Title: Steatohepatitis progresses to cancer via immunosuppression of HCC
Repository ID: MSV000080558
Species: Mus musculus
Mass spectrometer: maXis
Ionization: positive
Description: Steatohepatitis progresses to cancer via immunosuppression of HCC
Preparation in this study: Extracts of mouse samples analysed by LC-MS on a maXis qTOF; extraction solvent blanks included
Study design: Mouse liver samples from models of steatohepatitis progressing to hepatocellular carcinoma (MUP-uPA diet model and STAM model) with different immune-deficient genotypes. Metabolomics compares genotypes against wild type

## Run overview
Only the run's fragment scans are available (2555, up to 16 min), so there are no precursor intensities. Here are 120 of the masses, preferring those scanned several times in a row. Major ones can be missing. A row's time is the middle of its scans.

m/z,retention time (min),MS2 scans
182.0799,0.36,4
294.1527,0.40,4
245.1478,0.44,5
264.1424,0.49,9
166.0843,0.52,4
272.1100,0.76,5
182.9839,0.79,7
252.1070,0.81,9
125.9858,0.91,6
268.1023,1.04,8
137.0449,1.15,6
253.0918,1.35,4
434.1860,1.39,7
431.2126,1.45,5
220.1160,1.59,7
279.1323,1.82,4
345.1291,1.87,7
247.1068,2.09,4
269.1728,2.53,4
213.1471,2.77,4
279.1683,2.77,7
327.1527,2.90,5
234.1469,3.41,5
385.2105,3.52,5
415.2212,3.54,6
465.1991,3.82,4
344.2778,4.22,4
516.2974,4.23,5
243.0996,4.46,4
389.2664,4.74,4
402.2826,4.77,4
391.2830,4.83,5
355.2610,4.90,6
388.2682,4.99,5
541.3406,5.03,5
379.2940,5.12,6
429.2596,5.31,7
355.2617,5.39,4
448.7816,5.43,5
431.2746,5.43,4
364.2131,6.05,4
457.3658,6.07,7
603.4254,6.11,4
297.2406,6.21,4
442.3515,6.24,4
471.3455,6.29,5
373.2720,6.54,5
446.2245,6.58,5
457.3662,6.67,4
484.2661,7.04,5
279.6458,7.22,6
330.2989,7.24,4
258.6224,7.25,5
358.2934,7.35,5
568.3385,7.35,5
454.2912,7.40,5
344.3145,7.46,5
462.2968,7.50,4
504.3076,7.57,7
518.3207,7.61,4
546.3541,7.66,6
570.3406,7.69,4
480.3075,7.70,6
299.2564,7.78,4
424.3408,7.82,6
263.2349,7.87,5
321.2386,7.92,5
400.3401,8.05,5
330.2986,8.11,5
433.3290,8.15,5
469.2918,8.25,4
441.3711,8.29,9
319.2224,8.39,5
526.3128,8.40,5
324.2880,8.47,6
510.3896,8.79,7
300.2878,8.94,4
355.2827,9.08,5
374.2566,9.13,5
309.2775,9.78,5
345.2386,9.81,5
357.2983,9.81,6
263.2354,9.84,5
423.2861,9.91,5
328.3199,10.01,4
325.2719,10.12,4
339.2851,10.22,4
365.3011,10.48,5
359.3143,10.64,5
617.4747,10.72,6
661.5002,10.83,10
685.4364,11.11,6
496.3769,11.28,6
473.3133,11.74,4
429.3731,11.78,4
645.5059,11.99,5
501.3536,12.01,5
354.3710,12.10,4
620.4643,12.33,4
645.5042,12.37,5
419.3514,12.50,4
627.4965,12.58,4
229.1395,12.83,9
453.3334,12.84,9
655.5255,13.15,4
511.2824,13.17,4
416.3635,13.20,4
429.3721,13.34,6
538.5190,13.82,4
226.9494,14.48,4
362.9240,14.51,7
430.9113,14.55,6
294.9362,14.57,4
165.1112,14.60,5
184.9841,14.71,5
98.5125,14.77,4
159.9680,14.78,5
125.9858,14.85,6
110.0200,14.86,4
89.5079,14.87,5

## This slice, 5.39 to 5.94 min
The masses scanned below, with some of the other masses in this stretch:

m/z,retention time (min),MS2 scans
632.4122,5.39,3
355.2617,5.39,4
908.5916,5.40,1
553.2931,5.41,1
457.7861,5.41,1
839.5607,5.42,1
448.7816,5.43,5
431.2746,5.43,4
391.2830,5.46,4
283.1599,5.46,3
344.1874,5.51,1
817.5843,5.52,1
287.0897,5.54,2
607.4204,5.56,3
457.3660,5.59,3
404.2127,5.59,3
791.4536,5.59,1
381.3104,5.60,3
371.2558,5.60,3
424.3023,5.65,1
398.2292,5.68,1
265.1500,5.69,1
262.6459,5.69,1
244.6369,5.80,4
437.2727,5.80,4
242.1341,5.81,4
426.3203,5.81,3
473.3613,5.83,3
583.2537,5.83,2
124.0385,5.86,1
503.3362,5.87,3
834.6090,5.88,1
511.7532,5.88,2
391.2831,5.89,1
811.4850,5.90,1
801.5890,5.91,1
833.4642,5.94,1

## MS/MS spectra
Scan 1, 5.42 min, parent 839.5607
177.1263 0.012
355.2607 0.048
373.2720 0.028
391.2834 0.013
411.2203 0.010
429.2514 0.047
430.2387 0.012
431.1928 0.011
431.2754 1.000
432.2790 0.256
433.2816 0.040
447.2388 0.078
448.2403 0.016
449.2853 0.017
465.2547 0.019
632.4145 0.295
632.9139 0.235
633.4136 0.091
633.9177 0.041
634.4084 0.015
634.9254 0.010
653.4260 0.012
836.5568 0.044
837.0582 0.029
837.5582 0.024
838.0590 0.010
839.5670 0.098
Ion formula C48H80NaO10+; adduct and structure open. Confidence 1.00.
Fragment ions: 447.2388 = C25H35O7+ | 633.4136 = C38H58NaO6+ | 839.5670 = precursor

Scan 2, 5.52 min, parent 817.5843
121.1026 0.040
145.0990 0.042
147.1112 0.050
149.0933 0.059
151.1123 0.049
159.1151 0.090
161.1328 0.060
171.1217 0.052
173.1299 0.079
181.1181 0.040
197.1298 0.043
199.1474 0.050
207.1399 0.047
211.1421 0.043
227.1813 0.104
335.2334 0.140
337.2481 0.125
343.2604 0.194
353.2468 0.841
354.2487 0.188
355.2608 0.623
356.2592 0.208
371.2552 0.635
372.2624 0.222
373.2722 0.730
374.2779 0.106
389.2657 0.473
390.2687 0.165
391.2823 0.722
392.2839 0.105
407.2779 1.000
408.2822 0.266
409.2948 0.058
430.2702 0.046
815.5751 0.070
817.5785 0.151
Ion formula C48H81O10+; adduct and structure open. Confidence 1.00.
Fragment ions: 145.0990 = C11H13+ | 151.1123 = C10H15O+ | 159.1151 = C12H15+ | 161.1328 = C12H17+ | 173.1299 = C13H17+ | 197.1298 = C15H17+ | 199.1474 = C15H19+ | 335.2334 = C24H31O+ | 337.2481 = C24H33O+ | 343.2604 = C23H35O2+ | 353.2468 = C24H33O2+ | 355.2608 = C24H35O2+ | 371.2552 = C24H35O3+ | 373.2722 = C24H37O3+ | 389.2657 = C24H37O4+ | 391.2823 = C24H39O4+ | 407.2779 = C24H39O5+ | 409.2948 = C24H41O5+

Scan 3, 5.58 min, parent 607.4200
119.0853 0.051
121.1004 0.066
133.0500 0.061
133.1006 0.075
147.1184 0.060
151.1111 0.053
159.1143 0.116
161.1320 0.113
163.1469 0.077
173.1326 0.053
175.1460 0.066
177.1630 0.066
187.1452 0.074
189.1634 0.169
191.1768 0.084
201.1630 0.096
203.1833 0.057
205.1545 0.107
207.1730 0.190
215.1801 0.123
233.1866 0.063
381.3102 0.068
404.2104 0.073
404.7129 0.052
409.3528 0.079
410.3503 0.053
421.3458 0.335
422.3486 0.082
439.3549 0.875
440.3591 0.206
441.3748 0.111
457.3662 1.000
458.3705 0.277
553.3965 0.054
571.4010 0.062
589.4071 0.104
C35H59O8+; most likely C35H58O8 as [M+H]+. No structure assigned. Confidence 0.92. Likely class: Prenol lipids.
Fragment ions: 119.0853 = C9H11+ | 121.1004 = C9H13+ | 133.0500 = C5H9O4+ | 133.1006 = C10H13+ | 151.1111 = C10H15O+ | 161.1320 = C12H17+ | 163.1469 = C12H19+ | 173.1326 = C13H17+ | 175.1460 = C13H19+ | 177.1630 = C13H21+ | 189.1634 = C14H21+ | 191.1768 = C14H23+ | 201.1630 = C15H21+ | 207.1730 = C14H23O+ | 215.1801 = C16H23+ | 233.1866 = C16H25O+ | 381.3102 = C27H41O+ | 439.3549 = C30H47O2+ | 457.3662 = C30H49O3+ | 571.4010 = C35H55O6+ | 589.4071 = C35H57O7+

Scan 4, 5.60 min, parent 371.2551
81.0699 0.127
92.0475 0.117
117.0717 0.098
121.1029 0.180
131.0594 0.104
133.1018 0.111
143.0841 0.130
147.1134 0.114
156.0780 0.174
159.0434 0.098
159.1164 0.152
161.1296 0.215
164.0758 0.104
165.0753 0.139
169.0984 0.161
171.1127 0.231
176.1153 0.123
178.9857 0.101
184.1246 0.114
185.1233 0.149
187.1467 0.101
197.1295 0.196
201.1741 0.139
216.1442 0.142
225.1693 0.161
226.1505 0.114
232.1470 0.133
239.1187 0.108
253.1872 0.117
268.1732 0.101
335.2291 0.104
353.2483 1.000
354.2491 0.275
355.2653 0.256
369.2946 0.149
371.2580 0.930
Tentative composition C24H35O3+.

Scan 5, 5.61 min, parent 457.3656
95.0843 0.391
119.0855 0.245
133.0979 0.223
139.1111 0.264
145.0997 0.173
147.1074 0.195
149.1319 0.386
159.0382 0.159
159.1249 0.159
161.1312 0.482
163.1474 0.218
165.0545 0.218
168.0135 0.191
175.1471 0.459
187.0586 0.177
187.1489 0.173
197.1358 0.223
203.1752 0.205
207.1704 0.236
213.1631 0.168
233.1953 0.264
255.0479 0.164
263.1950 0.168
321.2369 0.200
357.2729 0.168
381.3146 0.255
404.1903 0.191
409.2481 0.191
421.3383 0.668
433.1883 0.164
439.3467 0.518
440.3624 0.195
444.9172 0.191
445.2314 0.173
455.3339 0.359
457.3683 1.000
Tentative composition C30H49O3+.

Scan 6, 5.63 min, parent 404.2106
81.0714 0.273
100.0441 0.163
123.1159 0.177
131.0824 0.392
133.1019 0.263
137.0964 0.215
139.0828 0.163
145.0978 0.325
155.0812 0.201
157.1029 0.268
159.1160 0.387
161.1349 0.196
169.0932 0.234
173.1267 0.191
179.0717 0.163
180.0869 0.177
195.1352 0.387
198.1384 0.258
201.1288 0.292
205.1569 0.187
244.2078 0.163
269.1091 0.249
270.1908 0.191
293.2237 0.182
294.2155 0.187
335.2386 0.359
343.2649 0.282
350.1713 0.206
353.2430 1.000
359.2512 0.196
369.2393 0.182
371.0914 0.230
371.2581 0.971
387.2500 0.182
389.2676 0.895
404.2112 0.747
Tentative composition C19H34NO6S+. This scan alone may not settle the call.

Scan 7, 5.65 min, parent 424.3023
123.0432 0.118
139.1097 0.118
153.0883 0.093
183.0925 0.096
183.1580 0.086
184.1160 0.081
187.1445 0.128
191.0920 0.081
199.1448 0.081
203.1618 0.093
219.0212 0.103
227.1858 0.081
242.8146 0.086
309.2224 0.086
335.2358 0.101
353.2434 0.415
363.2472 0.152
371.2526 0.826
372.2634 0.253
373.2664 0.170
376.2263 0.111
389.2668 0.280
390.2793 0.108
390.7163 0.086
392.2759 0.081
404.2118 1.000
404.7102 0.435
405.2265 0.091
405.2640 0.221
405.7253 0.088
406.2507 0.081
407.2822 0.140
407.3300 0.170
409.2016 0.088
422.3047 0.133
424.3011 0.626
Ion formula C24H42NO5+; adduct and structure open. This scan alone may not settle the call.

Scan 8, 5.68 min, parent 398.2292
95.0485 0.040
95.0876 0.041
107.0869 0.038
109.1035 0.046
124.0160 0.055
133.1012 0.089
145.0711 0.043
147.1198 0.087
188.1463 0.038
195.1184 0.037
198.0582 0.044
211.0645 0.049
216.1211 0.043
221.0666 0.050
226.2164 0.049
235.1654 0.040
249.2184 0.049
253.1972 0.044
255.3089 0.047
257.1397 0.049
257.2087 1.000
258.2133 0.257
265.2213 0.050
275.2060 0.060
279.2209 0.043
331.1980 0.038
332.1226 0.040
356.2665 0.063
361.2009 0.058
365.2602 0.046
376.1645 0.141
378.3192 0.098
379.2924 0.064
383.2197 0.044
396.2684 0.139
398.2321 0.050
lysophosphatidylethanolamine; LPE 12:0; C17H36NO7P; [M+H]+.
Fragment ions: 133.1012 = C10H13+ | 216.1211 = C10H18NO4+ | 226.2164 = C14H28NO+ | 257.2087 = C15H29O3+ | 398.2321 = precursor

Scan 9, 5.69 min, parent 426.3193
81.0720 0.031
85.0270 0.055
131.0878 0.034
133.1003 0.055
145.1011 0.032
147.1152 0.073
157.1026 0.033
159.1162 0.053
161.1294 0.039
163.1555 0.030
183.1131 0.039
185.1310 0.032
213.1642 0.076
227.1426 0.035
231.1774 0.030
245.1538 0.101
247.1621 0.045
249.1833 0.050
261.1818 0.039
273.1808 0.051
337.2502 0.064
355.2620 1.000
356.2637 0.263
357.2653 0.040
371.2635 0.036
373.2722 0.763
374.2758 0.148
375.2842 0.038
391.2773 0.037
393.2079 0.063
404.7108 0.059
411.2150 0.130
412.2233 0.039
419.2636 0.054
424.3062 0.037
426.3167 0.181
C24H40O5, [M+NH4]+: cholic acid or an isomer (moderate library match). C1CC(O)CC2CC(O)C3C(CC(O)C4(C)C(C(C)CCC(=O)O)CCC34)C12C.
Fragment ions: 133.1003 = C10H13+ | 145.1011 = C11H13+ | 147.1152 = C11H15+ | 159.1162 = C12H15+ | 185.1310 = C14H17+ | 213.1642 = C16H21+ | 227.1426 = C16H19O+ | 337.2502 = C24H33O+ | 355.2620 = C24H35O2+ | 373.2722 = C24H37O3+ | 426.3167 = precursor

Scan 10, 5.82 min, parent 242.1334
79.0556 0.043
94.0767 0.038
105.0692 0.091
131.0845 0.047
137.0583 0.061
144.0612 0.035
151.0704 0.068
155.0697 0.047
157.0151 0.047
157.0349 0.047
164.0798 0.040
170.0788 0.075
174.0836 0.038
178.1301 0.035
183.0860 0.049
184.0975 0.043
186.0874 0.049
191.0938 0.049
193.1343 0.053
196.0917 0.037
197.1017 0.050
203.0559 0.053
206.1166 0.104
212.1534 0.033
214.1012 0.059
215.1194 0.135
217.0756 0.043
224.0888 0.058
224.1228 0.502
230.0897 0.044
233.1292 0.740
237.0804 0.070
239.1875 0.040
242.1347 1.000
Losses from the precursor: H2O to 224.1228. By mass alone: 105.0692 C8H9+.

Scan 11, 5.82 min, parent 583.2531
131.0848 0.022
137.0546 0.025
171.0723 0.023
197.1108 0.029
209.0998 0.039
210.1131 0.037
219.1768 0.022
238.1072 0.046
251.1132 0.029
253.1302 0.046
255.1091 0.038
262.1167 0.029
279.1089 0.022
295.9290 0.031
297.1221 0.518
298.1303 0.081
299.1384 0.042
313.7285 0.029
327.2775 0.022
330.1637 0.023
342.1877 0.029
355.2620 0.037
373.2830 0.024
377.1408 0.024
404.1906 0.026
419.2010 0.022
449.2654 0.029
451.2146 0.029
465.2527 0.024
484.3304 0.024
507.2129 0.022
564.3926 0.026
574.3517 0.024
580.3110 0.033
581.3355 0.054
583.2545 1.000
Tentative composition C33H35N4O6+. Confidence 0.86.
Fragment ions: 131.0848 = C10H11+ | 137.0546 = C3H9N2O4+ | 197.1108 = C6H17N2O5+ | 209.0998 = C8H17O6+ | 210.1131 = C11H16NO3+ | 238.1072 = C12H16NO4+ | 251.1132 = C11H15N4O3+ | 262.1167 = C13H16N3O3+ | 297.1221 = C17H17N2O3+ | 298.1303 = C20H16N3+ | 299.1384 = C17H19N2O3+ | 330.1637 = C14H24N3O6+ | 419.2010 = C30H27O2+ | 449.2654 = C30H33N4+ | 451.2146 = C28H27N4O2+ | 465.2527 = C31H33N2O2+ | 583.2545 = precursor

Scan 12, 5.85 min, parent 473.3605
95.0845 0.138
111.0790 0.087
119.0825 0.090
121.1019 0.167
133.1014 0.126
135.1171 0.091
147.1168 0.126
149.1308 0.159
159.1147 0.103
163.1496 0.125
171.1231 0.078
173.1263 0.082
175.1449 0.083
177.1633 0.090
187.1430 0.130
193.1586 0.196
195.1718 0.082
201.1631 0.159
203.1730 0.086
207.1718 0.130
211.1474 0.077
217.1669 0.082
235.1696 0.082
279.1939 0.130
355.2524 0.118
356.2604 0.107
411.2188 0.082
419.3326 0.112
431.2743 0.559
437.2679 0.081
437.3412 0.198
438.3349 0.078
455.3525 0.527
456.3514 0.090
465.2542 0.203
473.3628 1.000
Ion formula C30H49O4+; adduct and structure open. Confidence 0.92.
Ranked candidates for C30H48O4 [M+H]+: Triptotriterpenic acid A, CC1(C(=O)O)CC(O)C2(C)CCC3(C)C(=CCC4C5(C)CCC(O)C(C)(C)C5CCC43C)C2C1: 9% | CC1(C(=O)O)CCC2(C)CCC3(C)C(=CC(O)C4C5(C)CCC(O)C(C)(C)C5CCC43C)C2C1: 4% | CC1(C(=O)O)CCC2(C)CCC3(C)C(=CCC4C5(C)C(O)CC(O)C(C)(C)C5CCC43C)C2C1: 3% | other: 84%
Fragment ions: 95.0845 = C7H11+ | 111.0790 = C7H11O+ | 121.1019 = C9H13+ | 133.1014 = C10H13+ | 135.1171 = C10H15+ | 147.1168 = C11H15+ | 149.1308 = C11H17+ | 159.1147 = C12H15+ | 177.1633 = C13H21+ | 193.1586 = C13H21O+ | 195.1718 = C13H23O+ | 201.1631 = C15H21+ | 207.1718 = C14H23O+ | 211.1474 = C16H19+ | 235.1696 = C15H23O2+ | 279.1939 = C17H27O3+ | 437.3412 = C30H45O2+ | 455.3525 = C30H47O3+ | 473.3628 = precursor

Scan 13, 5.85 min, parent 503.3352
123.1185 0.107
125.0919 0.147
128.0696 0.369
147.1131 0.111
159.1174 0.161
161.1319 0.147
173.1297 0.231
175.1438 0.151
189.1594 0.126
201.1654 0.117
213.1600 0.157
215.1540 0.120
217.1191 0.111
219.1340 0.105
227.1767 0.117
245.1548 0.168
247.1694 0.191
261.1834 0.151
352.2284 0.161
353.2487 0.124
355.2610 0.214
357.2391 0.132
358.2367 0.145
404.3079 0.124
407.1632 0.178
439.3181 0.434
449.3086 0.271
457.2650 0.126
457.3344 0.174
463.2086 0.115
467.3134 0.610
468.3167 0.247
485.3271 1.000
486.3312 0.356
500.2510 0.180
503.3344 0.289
Ion formula C30H47O6+; adduct and structure open. Confidence 0.97.
Fragment ions: 159.1174 = C12H15+ | 161.1319 = C12H17+ | 217.1191 = C14H17O2+ | 227.1767 = C17H23+ | 247.1694 = C16H23O2+ | 261.1834 = C17H25O2+ | 353.2487 = C24H33O2+ | 355.2610 = C24H35O2+ | 357.2391 = C23H33O3+ | 439.3181 = C29H43O3+ | 467.3134 = C30H43O4+ | 485.3271 = C30H45O5+ | 503.3344 = precursor

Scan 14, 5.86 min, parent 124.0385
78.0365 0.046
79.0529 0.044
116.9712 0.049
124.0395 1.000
Tentative composition C6H6NO2+.

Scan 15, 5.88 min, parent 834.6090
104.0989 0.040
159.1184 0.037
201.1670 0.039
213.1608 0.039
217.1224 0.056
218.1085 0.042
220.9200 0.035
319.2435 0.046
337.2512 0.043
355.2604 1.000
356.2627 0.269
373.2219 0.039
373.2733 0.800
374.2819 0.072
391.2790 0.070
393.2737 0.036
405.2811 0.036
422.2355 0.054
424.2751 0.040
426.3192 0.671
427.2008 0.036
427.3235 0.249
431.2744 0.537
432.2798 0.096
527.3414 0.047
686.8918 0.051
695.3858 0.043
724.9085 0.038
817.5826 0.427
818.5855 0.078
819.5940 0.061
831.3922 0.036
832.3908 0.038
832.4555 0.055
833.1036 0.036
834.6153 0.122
Comes out with scan 9, and the two masses fit one molecule, C24H40O5, as [M+NH4]+ there and [2M+NH4]+ here. That would make the ion C48H84NO10+.
Fragment ions: 217.1224 = C14H17O2+ | 319.2435 = C17H35O5+ | 337.2512 = C24H33O+ | 355.2604 = C24H35O2+ | 373.2733 = C24H37O3+ | 374.2819 = C27H36N+ | 391.2790 = C24H39O4+ | 422.2355 = C19H36NO9+ | 426.3192 = C24H44NO5+ | 817.5826 = C48H81O10+

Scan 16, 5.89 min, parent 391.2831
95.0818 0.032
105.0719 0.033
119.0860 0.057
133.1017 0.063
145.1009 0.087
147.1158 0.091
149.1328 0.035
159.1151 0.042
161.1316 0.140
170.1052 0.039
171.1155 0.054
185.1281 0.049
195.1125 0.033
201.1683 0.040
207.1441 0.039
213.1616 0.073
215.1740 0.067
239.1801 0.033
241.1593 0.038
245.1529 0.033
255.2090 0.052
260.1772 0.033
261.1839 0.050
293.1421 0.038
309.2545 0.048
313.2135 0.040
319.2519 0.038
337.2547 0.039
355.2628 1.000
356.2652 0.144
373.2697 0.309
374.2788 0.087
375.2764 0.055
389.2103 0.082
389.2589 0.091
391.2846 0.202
Comes out with scan 9, and together they fit one molecule, C24H40O5, as [M+NH4]+ there and [M+H-H2O]+ here. So this ion is probably C24H39O4+.
Fragment ions: 119.0860 = C9H11+ | 133.1017 = C10H13+ | 145.1009 = C11H13+ | 147.1158 = C11H15+ | 159.1151 = C12H15+ | 161.1316 = C12H17+ | 171.1155 = C13H15+ | 213.1616 = C16H21+ | 255.2090 = C19H27+ | 261.1839 = C17H25O2+ | 309.2545 = C23H33+ | 313.2135 = C21H29O2+ | 355.2628 = C24H35O2+ | 373.2697 = C24H37O3+ | 391.2846 = precursor

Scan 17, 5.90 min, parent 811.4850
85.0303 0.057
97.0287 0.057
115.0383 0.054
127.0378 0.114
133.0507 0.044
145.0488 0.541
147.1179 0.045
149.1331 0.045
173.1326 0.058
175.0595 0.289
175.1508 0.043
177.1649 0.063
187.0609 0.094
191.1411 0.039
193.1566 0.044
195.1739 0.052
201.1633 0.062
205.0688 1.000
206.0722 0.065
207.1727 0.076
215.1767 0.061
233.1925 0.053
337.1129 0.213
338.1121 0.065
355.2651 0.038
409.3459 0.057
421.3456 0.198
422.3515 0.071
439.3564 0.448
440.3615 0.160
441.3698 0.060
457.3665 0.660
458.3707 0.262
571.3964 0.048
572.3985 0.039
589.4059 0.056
C43H71O14+; most likely C43H70O14 as [M+H]+. No structure assigned. Confidence 0.91. Likely class: Prenol lipids.
Fragment ions: 97.0287 = C5H5O2+ | 115.0383 = C5H7O3+ | 127.0378 = C6H7O3+ | 145.0488 = C6H9O4+ | 149.1331 = C11H17+ | 173.1326 = C13H17+ | 175.0595 = C7H11O5+ | 193.1566 = C13H21O+ | 195.1739 = C13H23O+ | 201.1633 = C15H21+ | 205.0688 = C8H13O6+ | 207.1727 = C14H23O+ | 215.1767 = C16H23+ | 337.1129 = C13H21O10+ | 409.3459 = C29H45O+ | 421.3456 = C30H45O+ | 439.3564 = C30H47O2+ | 441.3698 = C30H49O2+ | 457.3665 = C30H49O3+ | 571.3964 = C35H55O6+ | 589.4059 = C35H57O7+

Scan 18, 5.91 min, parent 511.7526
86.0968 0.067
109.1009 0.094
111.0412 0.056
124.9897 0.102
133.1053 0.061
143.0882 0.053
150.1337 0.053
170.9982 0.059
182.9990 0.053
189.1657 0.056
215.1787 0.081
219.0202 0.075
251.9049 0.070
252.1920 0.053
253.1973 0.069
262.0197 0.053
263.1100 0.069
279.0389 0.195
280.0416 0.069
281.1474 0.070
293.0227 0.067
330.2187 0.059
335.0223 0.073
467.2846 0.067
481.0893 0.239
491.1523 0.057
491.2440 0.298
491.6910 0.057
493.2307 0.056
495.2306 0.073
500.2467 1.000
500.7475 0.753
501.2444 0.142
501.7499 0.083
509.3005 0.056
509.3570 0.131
By mass alone: 109.1009 C8H13+, 86.0968 C5H12N+.

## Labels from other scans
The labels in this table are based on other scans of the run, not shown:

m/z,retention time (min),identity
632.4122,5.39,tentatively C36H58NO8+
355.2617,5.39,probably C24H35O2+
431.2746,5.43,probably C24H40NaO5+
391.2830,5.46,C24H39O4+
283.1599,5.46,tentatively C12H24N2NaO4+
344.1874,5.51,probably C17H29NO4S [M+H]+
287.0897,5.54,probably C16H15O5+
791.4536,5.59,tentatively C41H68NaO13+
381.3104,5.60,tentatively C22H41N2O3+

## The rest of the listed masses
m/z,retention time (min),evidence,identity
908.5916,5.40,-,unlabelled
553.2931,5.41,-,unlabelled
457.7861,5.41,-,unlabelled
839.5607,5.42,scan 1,C48H80NaO10+
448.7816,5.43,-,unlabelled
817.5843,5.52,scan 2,C48H81O10+
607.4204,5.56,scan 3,probably C35H58O8 [M+H]+
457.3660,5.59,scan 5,tentatively C30H49O3+
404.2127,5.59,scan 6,tentatively C19H34NO6S+
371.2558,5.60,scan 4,tentatively C24H35O3+
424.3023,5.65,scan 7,probably C24H42NO5+
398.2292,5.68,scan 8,"LPE 12:0, C17H36NO7P [M+H]+"
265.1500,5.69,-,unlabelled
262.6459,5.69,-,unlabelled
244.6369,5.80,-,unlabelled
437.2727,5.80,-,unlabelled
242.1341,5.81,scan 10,unlabelled
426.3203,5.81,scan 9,"tentatively cholic acid or an isomer, C24H40O5 [M+NH4]+"
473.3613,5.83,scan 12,C30H49O4+
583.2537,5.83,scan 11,tentatively C33H35N4O6+
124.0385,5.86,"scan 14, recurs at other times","tentatively C6H6NO2+ (perhaps background, or a peak's tail)"
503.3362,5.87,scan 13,C30H47O6+
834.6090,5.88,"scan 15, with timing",probably [2M+NH4]+ of the molecule that gives 426.3203 (tentatively cholic acid or an isomer)
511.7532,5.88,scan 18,unlabelled
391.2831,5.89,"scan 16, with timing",probably [M+H-H2O]+ of the molecule that gives 426.3203 (tentatively cholic acid or an isomer)
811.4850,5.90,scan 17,probably C43H70O14 [M+H]+
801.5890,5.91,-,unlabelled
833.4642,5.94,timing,probably [M+Na]+ of the molecule that gives 811.4850 (C43H70O14)

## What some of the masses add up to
- At 5.81 min, 3 masses probably come from one molecule, tentatively cholic acid or an isomer (C24H40O5): 426.3203 [M+NH4]+, 391.2831 [M+H-H2O]+ and 834.6090 [2M+NH4]+.
- At 5.90 min, 2 masses probably come from one molecule, C43H70O14: 811.4850 [M+H]+ and 833.4642 [M+Na]+.